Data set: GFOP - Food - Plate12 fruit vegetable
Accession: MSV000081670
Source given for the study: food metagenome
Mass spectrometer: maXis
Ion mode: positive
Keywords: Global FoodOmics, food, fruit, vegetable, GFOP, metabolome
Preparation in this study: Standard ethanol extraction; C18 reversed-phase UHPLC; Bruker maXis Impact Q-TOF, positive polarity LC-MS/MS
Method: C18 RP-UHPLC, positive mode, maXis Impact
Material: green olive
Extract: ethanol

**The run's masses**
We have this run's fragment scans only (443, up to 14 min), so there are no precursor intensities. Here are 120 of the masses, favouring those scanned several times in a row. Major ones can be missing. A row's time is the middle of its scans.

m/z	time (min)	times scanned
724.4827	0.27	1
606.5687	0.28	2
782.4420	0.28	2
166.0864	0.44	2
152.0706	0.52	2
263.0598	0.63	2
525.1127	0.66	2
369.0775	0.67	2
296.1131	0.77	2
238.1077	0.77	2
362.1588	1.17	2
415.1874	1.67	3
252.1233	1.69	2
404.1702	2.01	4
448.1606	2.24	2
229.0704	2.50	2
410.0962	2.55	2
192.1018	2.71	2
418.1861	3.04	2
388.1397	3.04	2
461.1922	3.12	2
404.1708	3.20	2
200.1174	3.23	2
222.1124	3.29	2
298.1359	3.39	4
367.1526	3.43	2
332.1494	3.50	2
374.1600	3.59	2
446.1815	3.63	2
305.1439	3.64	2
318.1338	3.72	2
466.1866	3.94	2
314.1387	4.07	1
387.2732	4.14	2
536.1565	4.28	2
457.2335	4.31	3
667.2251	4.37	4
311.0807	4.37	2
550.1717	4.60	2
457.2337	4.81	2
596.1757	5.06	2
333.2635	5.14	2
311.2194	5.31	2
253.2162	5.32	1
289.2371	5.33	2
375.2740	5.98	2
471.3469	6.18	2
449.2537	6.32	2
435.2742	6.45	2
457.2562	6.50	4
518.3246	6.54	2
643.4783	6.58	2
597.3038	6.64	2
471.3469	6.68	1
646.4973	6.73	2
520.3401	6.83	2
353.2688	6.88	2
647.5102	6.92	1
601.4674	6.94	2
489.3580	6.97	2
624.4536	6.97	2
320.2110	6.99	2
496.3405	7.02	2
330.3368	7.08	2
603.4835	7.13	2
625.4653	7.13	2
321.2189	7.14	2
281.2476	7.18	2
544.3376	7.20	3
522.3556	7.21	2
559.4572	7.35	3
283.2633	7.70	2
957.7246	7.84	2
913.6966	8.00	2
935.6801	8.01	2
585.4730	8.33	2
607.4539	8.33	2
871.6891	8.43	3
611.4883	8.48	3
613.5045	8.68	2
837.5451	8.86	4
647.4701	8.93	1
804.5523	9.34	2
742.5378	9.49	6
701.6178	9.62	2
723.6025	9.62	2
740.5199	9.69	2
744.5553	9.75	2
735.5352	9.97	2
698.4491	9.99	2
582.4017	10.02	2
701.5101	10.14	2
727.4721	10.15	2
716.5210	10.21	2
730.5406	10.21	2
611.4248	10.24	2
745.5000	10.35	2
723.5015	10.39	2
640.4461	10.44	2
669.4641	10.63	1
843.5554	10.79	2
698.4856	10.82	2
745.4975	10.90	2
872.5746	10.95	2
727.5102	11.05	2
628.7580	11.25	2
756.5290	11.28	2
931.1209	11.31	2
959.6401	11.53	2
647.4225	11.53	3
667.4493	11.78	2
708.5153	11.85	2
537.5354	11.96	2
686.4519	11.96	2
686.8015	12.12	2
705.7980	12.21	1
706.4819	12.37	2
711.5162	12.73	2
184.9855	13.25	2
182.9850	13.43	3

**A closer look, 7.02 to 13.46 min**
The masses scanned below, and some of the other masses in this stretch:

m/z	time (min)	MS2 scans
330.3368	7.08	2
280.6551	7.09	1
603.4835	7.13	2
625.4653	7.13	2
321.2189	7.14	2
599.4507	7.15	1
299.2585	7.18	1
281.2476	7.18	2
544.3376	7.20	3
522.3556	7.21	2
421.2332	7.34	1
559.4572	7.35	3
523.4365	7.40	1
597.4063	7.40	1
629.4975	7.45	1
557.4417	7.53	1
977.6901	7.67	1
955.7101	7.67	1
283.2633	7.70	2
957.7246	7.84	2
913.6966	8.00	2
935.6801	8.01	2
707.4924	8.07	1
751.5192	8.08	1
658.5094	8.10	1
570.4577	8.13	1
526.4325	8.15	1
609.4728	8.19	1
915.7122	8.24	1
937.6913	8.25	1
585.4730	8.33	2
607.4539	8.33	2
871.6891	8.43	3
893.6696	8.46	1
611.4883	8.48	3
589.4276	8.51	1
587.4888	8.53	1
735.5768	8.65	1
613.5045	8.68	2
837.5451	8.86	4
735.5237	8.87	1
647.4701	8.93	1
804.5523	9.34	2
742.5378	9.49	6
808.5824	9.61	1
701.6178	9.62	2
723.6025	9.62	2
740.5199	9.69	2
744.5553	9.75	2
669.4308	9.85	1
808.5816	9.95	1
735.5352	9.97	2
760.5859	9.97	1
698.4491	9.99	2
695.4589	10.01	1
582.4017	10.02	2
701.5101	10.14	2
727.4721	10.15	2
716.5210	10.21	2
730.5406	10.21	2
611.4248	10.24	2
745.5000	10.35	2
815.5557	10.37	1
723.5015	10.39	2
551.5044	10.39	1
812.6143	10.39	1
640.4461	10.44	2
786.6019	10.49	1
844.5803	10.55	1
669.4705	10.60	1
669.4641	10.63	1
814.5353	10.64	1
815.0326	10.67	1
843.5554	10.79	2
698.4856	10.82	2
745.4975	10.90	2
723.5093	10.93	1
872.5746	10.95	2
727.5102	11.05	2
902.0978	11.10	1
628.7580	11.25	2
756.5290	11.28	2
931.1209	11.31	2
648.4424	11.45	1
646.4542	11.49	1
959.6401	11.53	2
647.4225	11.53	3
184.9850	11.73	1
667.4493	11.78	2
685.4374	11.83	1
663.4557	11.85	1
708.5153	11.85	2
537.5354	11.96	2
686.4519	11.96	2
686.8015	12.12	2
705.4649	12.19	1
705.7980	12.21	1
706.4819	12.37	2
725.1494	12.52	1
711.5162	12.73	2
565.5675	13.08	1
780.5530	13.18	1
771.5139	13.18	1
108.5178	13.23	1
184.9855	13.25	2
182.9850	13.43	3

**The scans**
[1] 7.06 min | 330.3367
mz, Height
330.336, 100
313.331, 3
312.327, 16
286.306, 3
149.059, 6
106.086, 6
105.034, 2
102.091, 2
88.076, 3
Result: Ion formula C20H44NO2+; adduct and structure open. Confidence 1.00. Class: Fatty Acyls.
Peak formulas, by exact mass:
- 312.327 C20H42NO+ (H2O lost)
- 330.336 C20H44NO2+ (precursor)

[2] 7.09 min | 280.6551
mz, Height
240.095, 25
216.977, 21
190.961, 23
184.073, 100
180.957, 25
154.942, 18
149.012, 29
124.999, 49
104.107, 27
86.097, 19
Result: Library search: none. No confident formula.

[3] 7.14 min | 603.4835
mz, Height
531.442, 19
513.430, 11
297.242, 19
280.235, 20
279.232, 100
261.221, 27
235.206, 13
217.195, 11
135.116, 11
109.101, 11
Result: Likely formula C34H66O8 ([M+H]+, ion C34H67O8+). Confidence 0.77.
Peak formulas, by exact mass:
- 109.101 C8H13+
- 135.116 C10H15+
- 217.195 C16H25+
- 235.206 C16H27O+
- 261.221 C18H29O+
- 279.232 C18H31O2+
- 297.242 C18H33O3+
- 513.430 C34H57O3+
- 531.442 C34H59O4+

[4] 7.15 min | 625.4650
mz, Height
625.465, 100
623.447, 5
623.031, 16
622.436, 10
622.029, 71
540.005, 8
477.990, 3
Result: Comes out with scan 3, and the two masses fit one molecule, C34H66O8, as [M+H]+ there and [M+Na]+ here. So this ion is probably C34H66NaO8+.

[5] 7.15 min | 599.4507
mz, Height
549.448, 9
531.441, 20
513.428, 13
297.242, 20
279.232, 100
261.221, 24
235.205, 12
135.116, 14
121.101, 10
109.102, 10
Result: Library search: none. Tentative formulas, best first: C34H63O8+ 0.75. If right, neutral C34H62O8, [M+H]+. Assuming C34H63O8+: fragment formulas: 297.242 C18H33O3+, 279.232 C18H31O2+, 261.221 C18H29O+, 235.205 C16H27O+, 135.116 C10H15+, 121.101 C9H13+, 109.102 C8H13+.

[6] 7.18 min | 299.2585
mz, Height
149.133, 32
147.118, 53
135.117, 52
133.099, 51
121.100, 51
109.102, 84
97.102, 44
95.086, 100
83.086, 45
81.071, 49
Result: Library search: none. No confident formula. By mass alone: 97.102 C7H13+, 83.086 C6H11+.

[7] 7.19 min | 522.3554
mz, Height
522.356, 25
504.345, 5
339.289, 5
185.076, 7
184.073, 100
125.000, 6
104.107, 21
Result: Level 3: LPC 18:1 | C26H52NO7P | [M+H]+.
Peak formulas, by exact mass:
- 104.107 C5H14NO+
- 125.000 C2H6O4P+
- 184.073 C5H15NO4P+
- 339.289 C21H39O3+
- 504.345 C26H51NO6P+ (H2O lost)
- 522.356 C26H53NO7P+ (precursor)

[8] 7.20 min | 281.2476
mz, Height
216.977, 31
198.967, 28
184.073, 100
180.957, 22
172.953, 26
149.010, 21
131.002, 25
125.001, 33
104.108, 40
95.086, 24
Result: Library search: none. No confident formula.

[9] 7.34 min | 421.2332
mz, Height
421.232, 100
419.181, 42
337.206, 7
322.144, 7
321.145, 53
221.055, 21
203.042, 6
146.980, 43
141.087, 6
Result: Tentative composition C18H39NaO7P+. This spectrum alone may not be enough to confirm it.

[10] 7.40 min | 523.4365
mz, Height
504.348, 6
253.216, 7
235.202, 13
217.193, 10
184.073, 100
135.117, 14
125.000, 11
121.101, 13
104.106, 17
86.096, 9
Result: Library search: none. No confident formula. By mass alone: 135.117 C10H15+, 121.101 C9H13+, 104.106 C5H14NO+, 86.096 C5H12N+.

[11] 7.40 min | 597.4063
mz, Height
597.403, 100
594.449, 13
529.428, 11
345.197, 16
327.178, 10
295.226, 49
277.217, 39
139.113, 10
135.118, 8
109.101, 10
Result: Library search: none. No confident formula. By mass alone: 109.101 C8H13+.

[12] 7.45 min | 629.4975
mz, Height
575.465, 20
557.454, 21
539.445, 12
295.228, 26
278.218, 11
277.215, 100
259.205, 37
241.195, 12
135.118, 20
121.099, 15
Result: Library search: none. No confident formula. Precursor loses 3 H2O to 575.465.

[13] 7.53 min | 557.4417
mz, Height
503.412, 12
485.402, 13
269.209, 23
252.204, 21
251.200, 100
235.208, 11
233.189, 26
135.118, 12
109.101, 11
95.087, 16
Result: Tentative composition C32H61O7+. Confidence 0.70.
Peak formulas, by exact mass:
- 109.101 C8H13+
- 233.189 C16H25O+
- 251.200 C16H27O2+

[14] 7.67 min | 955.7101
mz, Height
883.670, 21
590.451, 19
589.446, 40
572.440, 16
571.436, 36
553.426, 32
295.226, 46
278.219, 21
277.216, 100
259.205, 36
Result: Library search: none. No confident formula.

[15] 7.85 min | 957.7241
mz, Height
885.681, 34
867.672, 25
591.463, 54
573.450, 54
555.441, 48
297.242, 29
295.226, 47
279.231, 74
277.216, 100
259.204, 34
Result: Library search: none. No confident formula.

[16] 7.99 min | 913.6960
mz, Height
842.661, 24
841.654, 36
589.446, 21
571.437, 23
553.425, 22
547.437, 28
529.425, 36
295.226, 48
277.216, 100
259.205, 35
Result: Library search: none. No confident formula.

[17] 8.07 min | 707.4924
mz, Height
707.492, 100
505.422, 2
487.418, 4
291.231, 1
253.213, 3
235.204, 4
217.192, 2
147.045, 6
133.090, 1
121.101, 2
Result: Tentative composition C35H72NaO12+. Another ion of the same compound would help confirm this. Confidence 0.59.
Peak formulas, by exact mass:
- 121.101 C9H13+
- 235.204 C14H28NaO+
- 253.213 C14H30NaO2+
- 291.231 C19H31O2+
- 505.422 C32H57O4+
- 707.492 C35H72NaO12+ (precursor)

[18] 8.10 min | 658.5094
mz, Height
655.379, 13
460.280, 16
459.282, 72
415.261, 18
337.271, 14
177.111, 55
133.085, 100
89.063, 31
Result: Tentative composition C33H72NO11+. A better scan would help confirm this.

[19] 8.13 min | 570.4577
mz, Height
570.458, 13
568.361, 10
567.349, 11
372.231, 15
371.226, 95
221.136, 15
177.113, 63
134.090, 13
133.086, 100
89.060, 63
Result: Likely formula C29H60O9 ([M+NH4]+, ion C29H64NO9+). A better scan would help confirm this. Confidence 0.89.
Peak formulas, by exact mass:
- 89.060 C4H9O2+
- 133.086 C6H13O3+
- 371.226 C16H35O9+
- 570.458 C29H64NO9+ (precursor)
Ranked candidates for C29H60O9 [M+NH4]+:
- CCCCCCCCCCCC(C)OCCOCCOCCOCCOCCOCCOCCOCCO: 0.19
- CCCCCCCCCCCCCOCCOCCOCCOCCOCCOCCOCCOCCO: 0.05
- not listed: 0.76

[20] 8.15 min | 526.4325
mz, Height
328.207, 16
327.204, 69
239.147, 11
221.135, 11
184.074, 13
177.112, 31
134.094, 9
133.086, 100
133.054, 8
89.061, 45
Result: Tentative composition C27H60NO8+. This spectrum alone may not be enough to confirm it.

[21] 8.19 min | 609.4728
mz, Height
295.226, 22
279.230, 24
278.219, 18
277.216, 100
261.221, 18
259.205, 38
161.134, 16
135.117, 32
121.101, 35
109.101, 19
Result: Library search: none. No confident formula. By mass alone: 135.117 C10H15+, 121.101 C9H13+, 109.101 C8H13+.

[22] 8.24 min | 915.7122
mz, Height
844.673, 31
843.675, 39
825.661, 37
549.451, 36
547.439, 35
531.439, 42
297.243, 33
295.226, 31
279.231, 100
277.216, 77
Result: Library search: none. No confident formula.

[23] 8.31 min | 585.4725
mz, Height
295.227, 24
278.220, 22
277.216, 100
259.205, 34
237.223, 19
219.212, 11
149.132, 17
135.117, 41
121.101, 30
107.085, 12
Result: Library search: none. Tentative formulas, best first: C34H65O7+ 0.79. If right, neutral C34H64O7, [M+H]+. Assuming C34H65O7+: assigned product ions: 295.227 C18H31O3+, 277.216 C18H29O2+, 259.205 C18H27O+, 149.132 C11H17+, 135.117 C10H15+, 121.101 C9H13+, 107.085 C8H11+.

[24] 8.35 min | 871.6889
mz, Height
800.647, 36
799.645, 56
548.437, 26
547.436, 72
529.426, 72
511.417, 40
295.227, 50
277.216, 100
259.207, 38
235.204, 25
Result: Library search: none. No confident formula.

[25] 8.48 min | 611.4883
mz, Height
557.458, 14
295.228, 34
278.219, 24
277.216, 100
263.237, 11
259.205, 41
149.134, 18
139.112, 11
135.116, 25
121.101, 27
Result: Tentative composition C36H67O7+. Confidence 0.70.
Peak formulas, by exact mass:
- 121.101 C9H13+
- 135.116 C10H15+
- 139.112 C9H15O+
- 259.205 C18H27O+
- 263.237 C18H31O+
- 277.216 C18H29O2+
- 295.228 C18H31O3+
- 557.458 C36H61O4+ (3 H2O lost)

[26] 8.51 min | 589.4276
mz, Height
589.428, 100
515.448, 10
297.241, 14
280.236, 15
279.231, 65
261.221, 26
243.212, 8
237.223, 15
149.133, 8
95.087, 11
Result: Tentative composition C30H62NaO9+. Another ion of the same compound would help confirm this. Confidence 0.78.
Peak formulas, by exact mass:
- 149.133 C11H17+
- 261.221 C18H29O+
- 279.231 C18H31O2+
- 589.428 C30H62NaO9+ (precursor)

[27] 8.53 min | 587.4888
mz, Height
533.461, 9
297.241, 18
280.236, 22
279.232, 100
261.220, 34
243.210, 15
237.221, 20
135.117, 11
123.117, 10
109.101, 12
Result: Likely formula C34H66O7 ([M+H]+, ion C34H67O7+). Confidence 0.79.
Peak formulas, by exact mass:
- 109.101 C8H13+
- 123.117 C9H15+
- 135.117 C10H15+
- 237.221 C16H29O+
- 243.210 C18H27+
- 261.220 C18H29O+
- 279.232 C18H31O2+
- 297.241 C18H33O3+

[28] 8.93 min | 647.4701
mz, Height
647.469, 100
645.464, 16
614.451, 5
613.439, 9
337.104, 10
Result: Ion formula C33H68NaO10+; adduct and structure open. Another ion of the same compound would help confirm this.

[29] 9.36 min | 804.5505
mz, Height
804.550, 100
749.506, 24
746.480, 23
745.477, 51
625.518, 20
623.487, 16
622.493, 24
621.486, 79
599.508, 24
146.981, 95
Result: Tentatively the lipid PC 36:4 (C44H80NO8P, [M+Na]+). Confidence 0.59.
Peak formulas, by exact mass:
- 146.981 C2H5NaO4P+
- 745.477 C41H71NaO8P+ (C3H9N lost)
- 749.506 C41H75NaO8P+ (C3H5N lost)
- 804.550 C44H80NNaO8P+ (precursor)

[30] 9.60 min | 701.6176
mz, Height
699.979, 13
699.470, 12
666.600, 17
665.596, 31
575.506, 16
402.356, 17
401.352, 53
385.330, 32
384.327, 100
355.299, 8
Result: Tentative composition C44H81N2O4+. Confidence 0.67. Class: Fatty Acyls.
Peak formulas, by exact mass:
- 355.299 C25H39O+
- 384.327 C26H42NO+
- 401.352 C26H45N2O+
- 665.596 C44H77N2O2+ (2 H2O lost)
Ranked candidates for C44H80N2O4 [M+H]+:
- CCCCCCC(O)CCCCCCCCCCC(=O)NCc1cccc(CNC(=O)CCCCCCCCCCC(O)CCCCCC)c1: 0.28
- CCCCCCC(O)CCCCCCCCCCC(=O)NCc1ccc(CNC(=O)CCCCCCCCCCC(O)CCCCCC)cc1: 0.17
- CCCCCCCC(O)CCCCCCCCCC(=O)NCc1cccc(CNC(=O)CCCCCCCCCC(O)CCCCCCC)c1: 0.03
- not listed: 0.52

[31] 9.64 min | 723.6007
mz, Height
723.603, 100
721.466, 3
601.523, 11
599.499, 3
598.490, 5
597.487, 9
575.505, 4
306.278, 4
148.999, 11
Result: Likely formula C44H80N2O4 ([M+Na]+, ion C44H80N2NaO4+). Another ion of the same compound would help confirm this. Confidence 0.70.
Peak formulas, by exact mass:
- 306.278 C20H36NO+
- 575.505 C37H67O4+
- 598.490 C37H67NaO4+•
- 599.499 C37H68NaO4+
- 601.523 C42H67NO+•
- 723.603 C44H80N2NaO4+ (precursor)

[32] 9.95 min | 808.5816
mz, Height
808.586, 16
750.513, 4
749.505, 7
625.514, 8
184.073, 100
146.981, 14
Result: Tentative composition C44H84NNaO8P+. Another ion of the same compound would help confirm this. Confidence 0.72.
Peak formulas, by exact mass:
- 146.981 C2H5NaO4P+
- 749.505 C41H75NaO8P+ (C3H9N lost)
- 808.586 C44H84NNaO8P+ (precursor)

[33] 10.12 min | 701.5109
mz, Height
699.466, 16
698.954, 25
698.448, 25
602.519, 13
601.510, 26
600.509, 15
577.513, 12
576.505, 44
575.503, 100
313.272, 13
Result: Tentatively 1-palmitoyl-2-linoleoyl-glycero-3-phosphoethanol, CCCCCC=CCC=CCCCCCCCC(=O)OC(COC(=O)CCCCCCCCCCCCCCC)COP(=O)(O)OCC or a related isomer (C39H73O8P, [M+H]+). A better scan would help confirm this. Confidence 0.55.
Peak formulas, by exact mass:
- 575.503 C37H67O4+
- 600.509 C39H68O4+•

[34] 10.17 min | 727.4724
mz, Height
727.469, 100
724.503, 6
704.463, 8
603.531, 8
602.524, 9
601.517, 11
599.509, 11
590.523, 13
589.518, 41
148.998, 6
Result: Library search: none. No confident formula.

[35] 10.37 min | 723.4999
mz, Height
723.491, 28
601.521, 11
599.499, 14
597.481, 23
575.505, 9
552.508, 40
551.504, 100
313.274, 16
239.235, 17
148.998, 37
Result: Likely formula C41H71O8P ([M+H]+, ion C41H72O8P+). A better scan would help confirm this. Confidence 0.74.
Peak formulas, by exact mass:
- 313.274 C19H37O3+
- 551.504 C35H67O4+
- 575.505 C37H67O4+
- 723.491 C41H72O8P+ (precursor)

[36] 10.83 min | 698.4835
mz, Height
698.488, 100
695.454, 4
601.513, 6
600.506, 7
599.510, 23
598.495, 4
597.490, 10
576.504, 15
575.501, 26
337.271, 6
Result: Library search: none. No confident formula. Precursor loses H3PO4 to 600.506.

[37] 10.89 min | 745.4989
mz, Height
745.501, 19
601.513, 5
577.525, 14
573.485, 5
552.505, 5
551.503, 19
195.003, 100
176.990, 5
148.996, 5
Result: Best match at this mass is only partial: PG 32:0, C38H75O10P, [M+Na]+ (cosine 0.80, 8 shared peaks). No confident formula.

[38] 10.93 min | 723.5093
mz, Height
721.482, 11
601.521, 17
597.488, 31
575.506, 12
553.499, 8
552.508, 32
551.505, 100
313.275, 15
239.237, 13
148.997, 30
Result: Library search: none. Tentative formulas, best first: C39H71N4O6S+ 0.09.

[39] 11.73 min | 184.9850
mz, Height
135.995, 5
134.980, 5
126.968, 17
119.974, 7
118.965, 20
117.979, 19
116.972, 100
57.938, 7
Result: Reads as inorganic or metal-containing ion. Confidence 0.80.

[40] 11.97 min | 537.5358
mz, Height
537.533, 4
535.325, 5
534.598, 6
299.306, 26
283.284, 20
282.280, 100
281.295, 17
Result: Tentatively N-[2-(hexadecanoylamino)ethyl]hexadecanamide, CCCCCCCCCCCCCCCC(=O)NCCNC(=O)CCCCCCCCCCCCCCC or a related isomer (C34H68N2O2, [M+H]+). Confidence 0.68.
Peak formulas, by exact mass:
- 281.295 C18H37N2+
- 282.280 C18H36NO+
- 299.306 C18H39N2O+
- 537.533 C34H69N2O2+ (precursor)

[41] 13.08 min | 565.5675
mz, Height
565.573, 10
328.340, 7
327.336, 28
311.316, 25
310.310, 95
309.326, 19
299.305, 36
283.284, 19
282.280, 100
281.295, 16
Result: Tentatively N-[2-(hexadecanoylamino)ethyl]octadecanamide, CCCCCCCCCCCCCCCCCC(=O)NCCNC(=O)CCCCCCCCCCCCCCC or a related isomer (C36H72N2O2, [M+H]+). Confidence 0.58.
Peak formulas, by exact mass:
- 281.295 C18H37N2+
- 282.280 C18H36NO+
- 299.305 C18H39N2O+
- 309.326 C20H41N2+
- 310.310 C20H40NO+
- 327.336 C20H43N2O+

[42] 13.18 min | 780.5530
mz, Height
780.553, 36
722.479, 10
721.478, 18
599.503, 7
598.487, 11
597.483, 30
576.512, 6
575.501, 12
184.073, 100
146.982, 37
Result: Tentative composition C42H80NNaO8P+. Confidence 0.62.
Peak formulas, by exact mass:
- 146.982 C2H5NaO4P+
- 721.478 C39H71NaO8P+ (C3H9N lost)
- 780.553 C42H80NNaO8P+ (precursor)

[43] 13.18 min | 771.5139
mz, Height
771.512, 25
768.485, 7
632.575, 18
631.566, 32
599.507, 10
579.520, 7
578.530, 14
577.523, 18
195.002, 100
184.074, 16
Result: Likely formula C40H77O10P ([M+Na]+, ion C40H77NaO10P+). A better scan would help confirm this. Confidence 0.83.
Peak formulas, by exact mass:
- 195.002 C3H9NaO6P+
- 771.512 C40H77NaO10P+ (precursor)

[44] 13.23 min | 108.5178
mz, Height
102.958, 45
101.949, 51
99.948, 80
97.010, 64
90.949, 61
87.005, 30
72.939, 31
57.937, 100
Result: Reads as inorganic or metal-containing ion. A better scan would help confirm this. Confidence 0.78.

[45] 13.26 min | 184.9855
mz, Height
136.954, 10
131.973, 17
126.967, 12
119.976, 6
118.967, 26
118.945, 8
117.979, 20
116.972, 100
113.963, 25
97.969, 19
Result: Reads as inorganic or metal-containing ion. Confidence 0.80.

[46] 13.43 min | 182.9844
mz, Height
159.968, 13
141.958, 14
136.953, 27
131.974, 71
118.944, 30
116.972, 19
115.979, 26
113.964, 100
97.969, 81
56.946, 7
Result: Reads as inorganic or metal-containing ion. Confidence 0.80.

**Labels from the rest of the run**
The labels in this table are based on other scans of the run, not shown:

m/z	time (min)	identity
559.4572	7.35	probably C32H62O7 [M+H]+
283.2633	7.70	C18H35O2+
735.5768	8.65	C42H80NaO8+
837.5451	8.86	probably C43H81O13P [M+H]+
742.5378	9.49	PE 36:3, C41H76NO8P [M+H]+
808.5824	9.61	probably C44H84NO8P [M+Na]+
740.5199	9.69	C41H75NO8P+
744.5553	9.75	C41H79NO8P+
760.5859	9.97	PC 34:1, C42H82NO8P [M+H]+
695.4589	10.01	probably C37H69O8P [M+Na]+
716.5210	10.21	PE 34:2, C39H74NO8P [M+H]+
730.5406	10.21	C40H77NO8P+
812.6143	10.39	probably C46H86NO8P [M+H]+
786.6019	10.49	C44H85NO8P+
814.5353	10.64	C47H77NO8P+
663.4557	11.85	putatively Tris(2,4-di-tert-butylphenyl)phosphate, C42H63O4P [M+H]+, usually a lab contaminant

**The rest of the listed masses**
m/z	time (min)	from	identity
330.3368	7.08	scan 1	C20H44NO2+
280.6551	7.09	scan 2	not assigned
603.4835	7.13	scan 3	probably C34H66O8 [M+H]+
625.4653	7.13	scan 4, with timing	probably [M+Na]+ of the molecule that gives 603.4835 (C34H66O8)
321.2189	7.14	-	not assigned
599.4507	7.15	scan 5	not assigned
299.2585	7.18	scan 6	not assigned
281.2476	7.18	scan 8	not assigned
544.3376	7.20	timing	probably [M+Na]+ of the molecule that gives 522.3556 (LPC 18:1)
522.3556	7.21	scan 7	LPC 18:1, C26H52NO7P [M+H]+
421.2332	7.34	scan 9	tentatively C18H39NaO7P+
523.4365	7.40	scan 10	not assigned
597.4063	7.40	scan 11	not assigned
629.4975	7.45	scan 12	not assigned
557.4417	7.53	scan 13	tentatively C32H61O7+
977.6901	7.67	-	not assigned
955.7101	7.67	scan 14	not assigned
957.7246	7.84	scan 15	not assigned
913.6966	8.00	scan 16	not assigned
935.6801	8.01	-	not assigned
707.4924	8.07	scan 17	tentatively C35H72NaO12+
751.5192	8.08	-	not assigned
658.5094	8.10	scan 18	tentatively C33H72NO11+
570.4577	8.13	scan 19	probably C29H60O9 [M+NH4]+
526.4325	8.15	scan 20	tentatively C27H60NO8+
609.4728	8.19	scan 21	not assigned
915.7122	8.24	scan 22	not assigned
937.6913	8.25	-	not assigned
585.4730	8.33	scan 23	not assigned
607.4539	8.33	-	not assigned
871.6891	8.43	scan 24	not assigned
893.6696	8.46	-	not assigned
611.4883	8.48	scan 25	tentatively C36H67O7+
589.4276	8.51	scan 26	tentatively C30H62NaO9+
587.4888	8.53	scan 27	probably C34H66O7 [M+H]+
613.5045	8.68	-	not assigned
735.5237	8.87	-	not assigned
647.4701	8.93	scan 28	probably C33H68NaO10+
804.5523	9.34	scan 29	tentatively PC 36:4, C44H80NO8P [M+Na]+
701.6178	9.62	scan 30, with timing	probably [M+H]+ of the molecule that gives 723.6025 (C44H80N2O4)
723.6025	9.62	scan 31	probably C44H80N2O4 [M+Na]+
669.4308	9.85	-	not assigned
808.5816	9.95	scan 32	tentatively C44H84NNaO8P+
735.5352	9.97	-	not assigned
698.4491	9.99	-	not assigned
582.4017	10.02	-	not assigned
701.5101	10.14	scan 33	tentatively 1-palmitoyl-2-linoleoyl-glycero-3-phosphoethanol or an isomer, C39H73O8P [M+H]+
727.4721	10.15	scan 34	not assigned
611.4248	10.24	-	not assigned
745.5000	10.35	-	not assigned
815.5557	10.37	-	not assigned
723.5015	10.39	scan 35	probably C41H71O8P [M+H]+
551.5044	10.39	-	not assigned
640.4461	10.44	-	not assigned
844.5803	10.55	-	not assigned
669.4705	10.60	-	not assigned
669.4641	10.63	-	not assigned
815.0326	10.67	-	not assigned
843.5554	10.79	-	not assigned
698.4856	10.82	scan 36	not assigned
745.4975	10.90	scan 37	not assigned
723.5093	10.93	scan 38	not assigned
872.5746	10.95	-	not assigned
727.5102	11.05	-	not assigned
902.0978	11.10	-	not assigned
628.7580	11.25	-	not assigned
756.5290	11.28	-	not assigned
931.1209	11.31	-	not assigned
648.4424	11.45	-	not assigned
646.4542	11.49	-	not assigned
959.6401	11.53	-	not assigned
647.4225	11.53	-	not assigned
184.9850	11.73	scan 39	probably an inorganic or metal-containing ion
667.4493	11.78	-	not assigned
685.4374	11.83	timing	probably [M+Na]+ of the molecule that gives 663.4557 (putatively Tris(2,4-di-tert-butylphenyl)phosphate), usually a lab contaminant
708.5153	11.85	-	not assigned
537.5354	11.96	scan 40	tentatively N-[2-(hexadecanoylamino)ethyl]hexadecanamide or an isomer, C34H68N2O2 [M+H]+, usually a lab contaminant
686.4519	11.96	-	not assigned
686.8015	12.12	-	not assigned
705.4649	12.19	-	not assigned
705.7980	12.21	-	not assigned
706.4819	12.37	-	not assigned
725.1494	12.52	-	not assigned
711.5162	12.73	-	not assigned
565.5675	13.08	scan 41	tentatively N-[2-(hexadecanoylamino)ethyl]octadecanamide or an isomer, C36H72N2O2 [M+H]+, usually a lab contaminant
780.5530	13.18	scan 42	tentatively C42H80NNaO8P+
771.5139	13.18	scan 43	probably C40H77O10P [M+Na]+
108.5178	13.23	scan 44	probably an inorganic or metal-containing ion
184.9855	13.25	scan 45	probably an inorganic or metal-containing ion
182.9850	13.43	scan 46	probably an inorganic or metal-containing ion

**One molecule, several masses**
- At 7.13 min, 2 masses probably come from one molecule, C34H66O8: 603.4835 [M+H]+ and 625.4653 [M+Na]+.
- At 7.21 min, 2 masses probably come from one molecule, LPC 18:1 (C26H52NO7P): 522.3556 [M+H]+ and 544.3376 [M+Na]+.
- At 9.62 min, 2 masses probably come from one molecule, C44H80N2O4: 723.6025 [M+Na]+ and 701.6178 [M+H]+.
- At 11.85 min, 2 masses probably come from one molecule, putatively Tris(2,4-di-tert-butylphenyl)phosphate (C42H63O4P), usually a lab contaminant: 663.4557 [M+H]+ and 685.4374 [M+Na]+.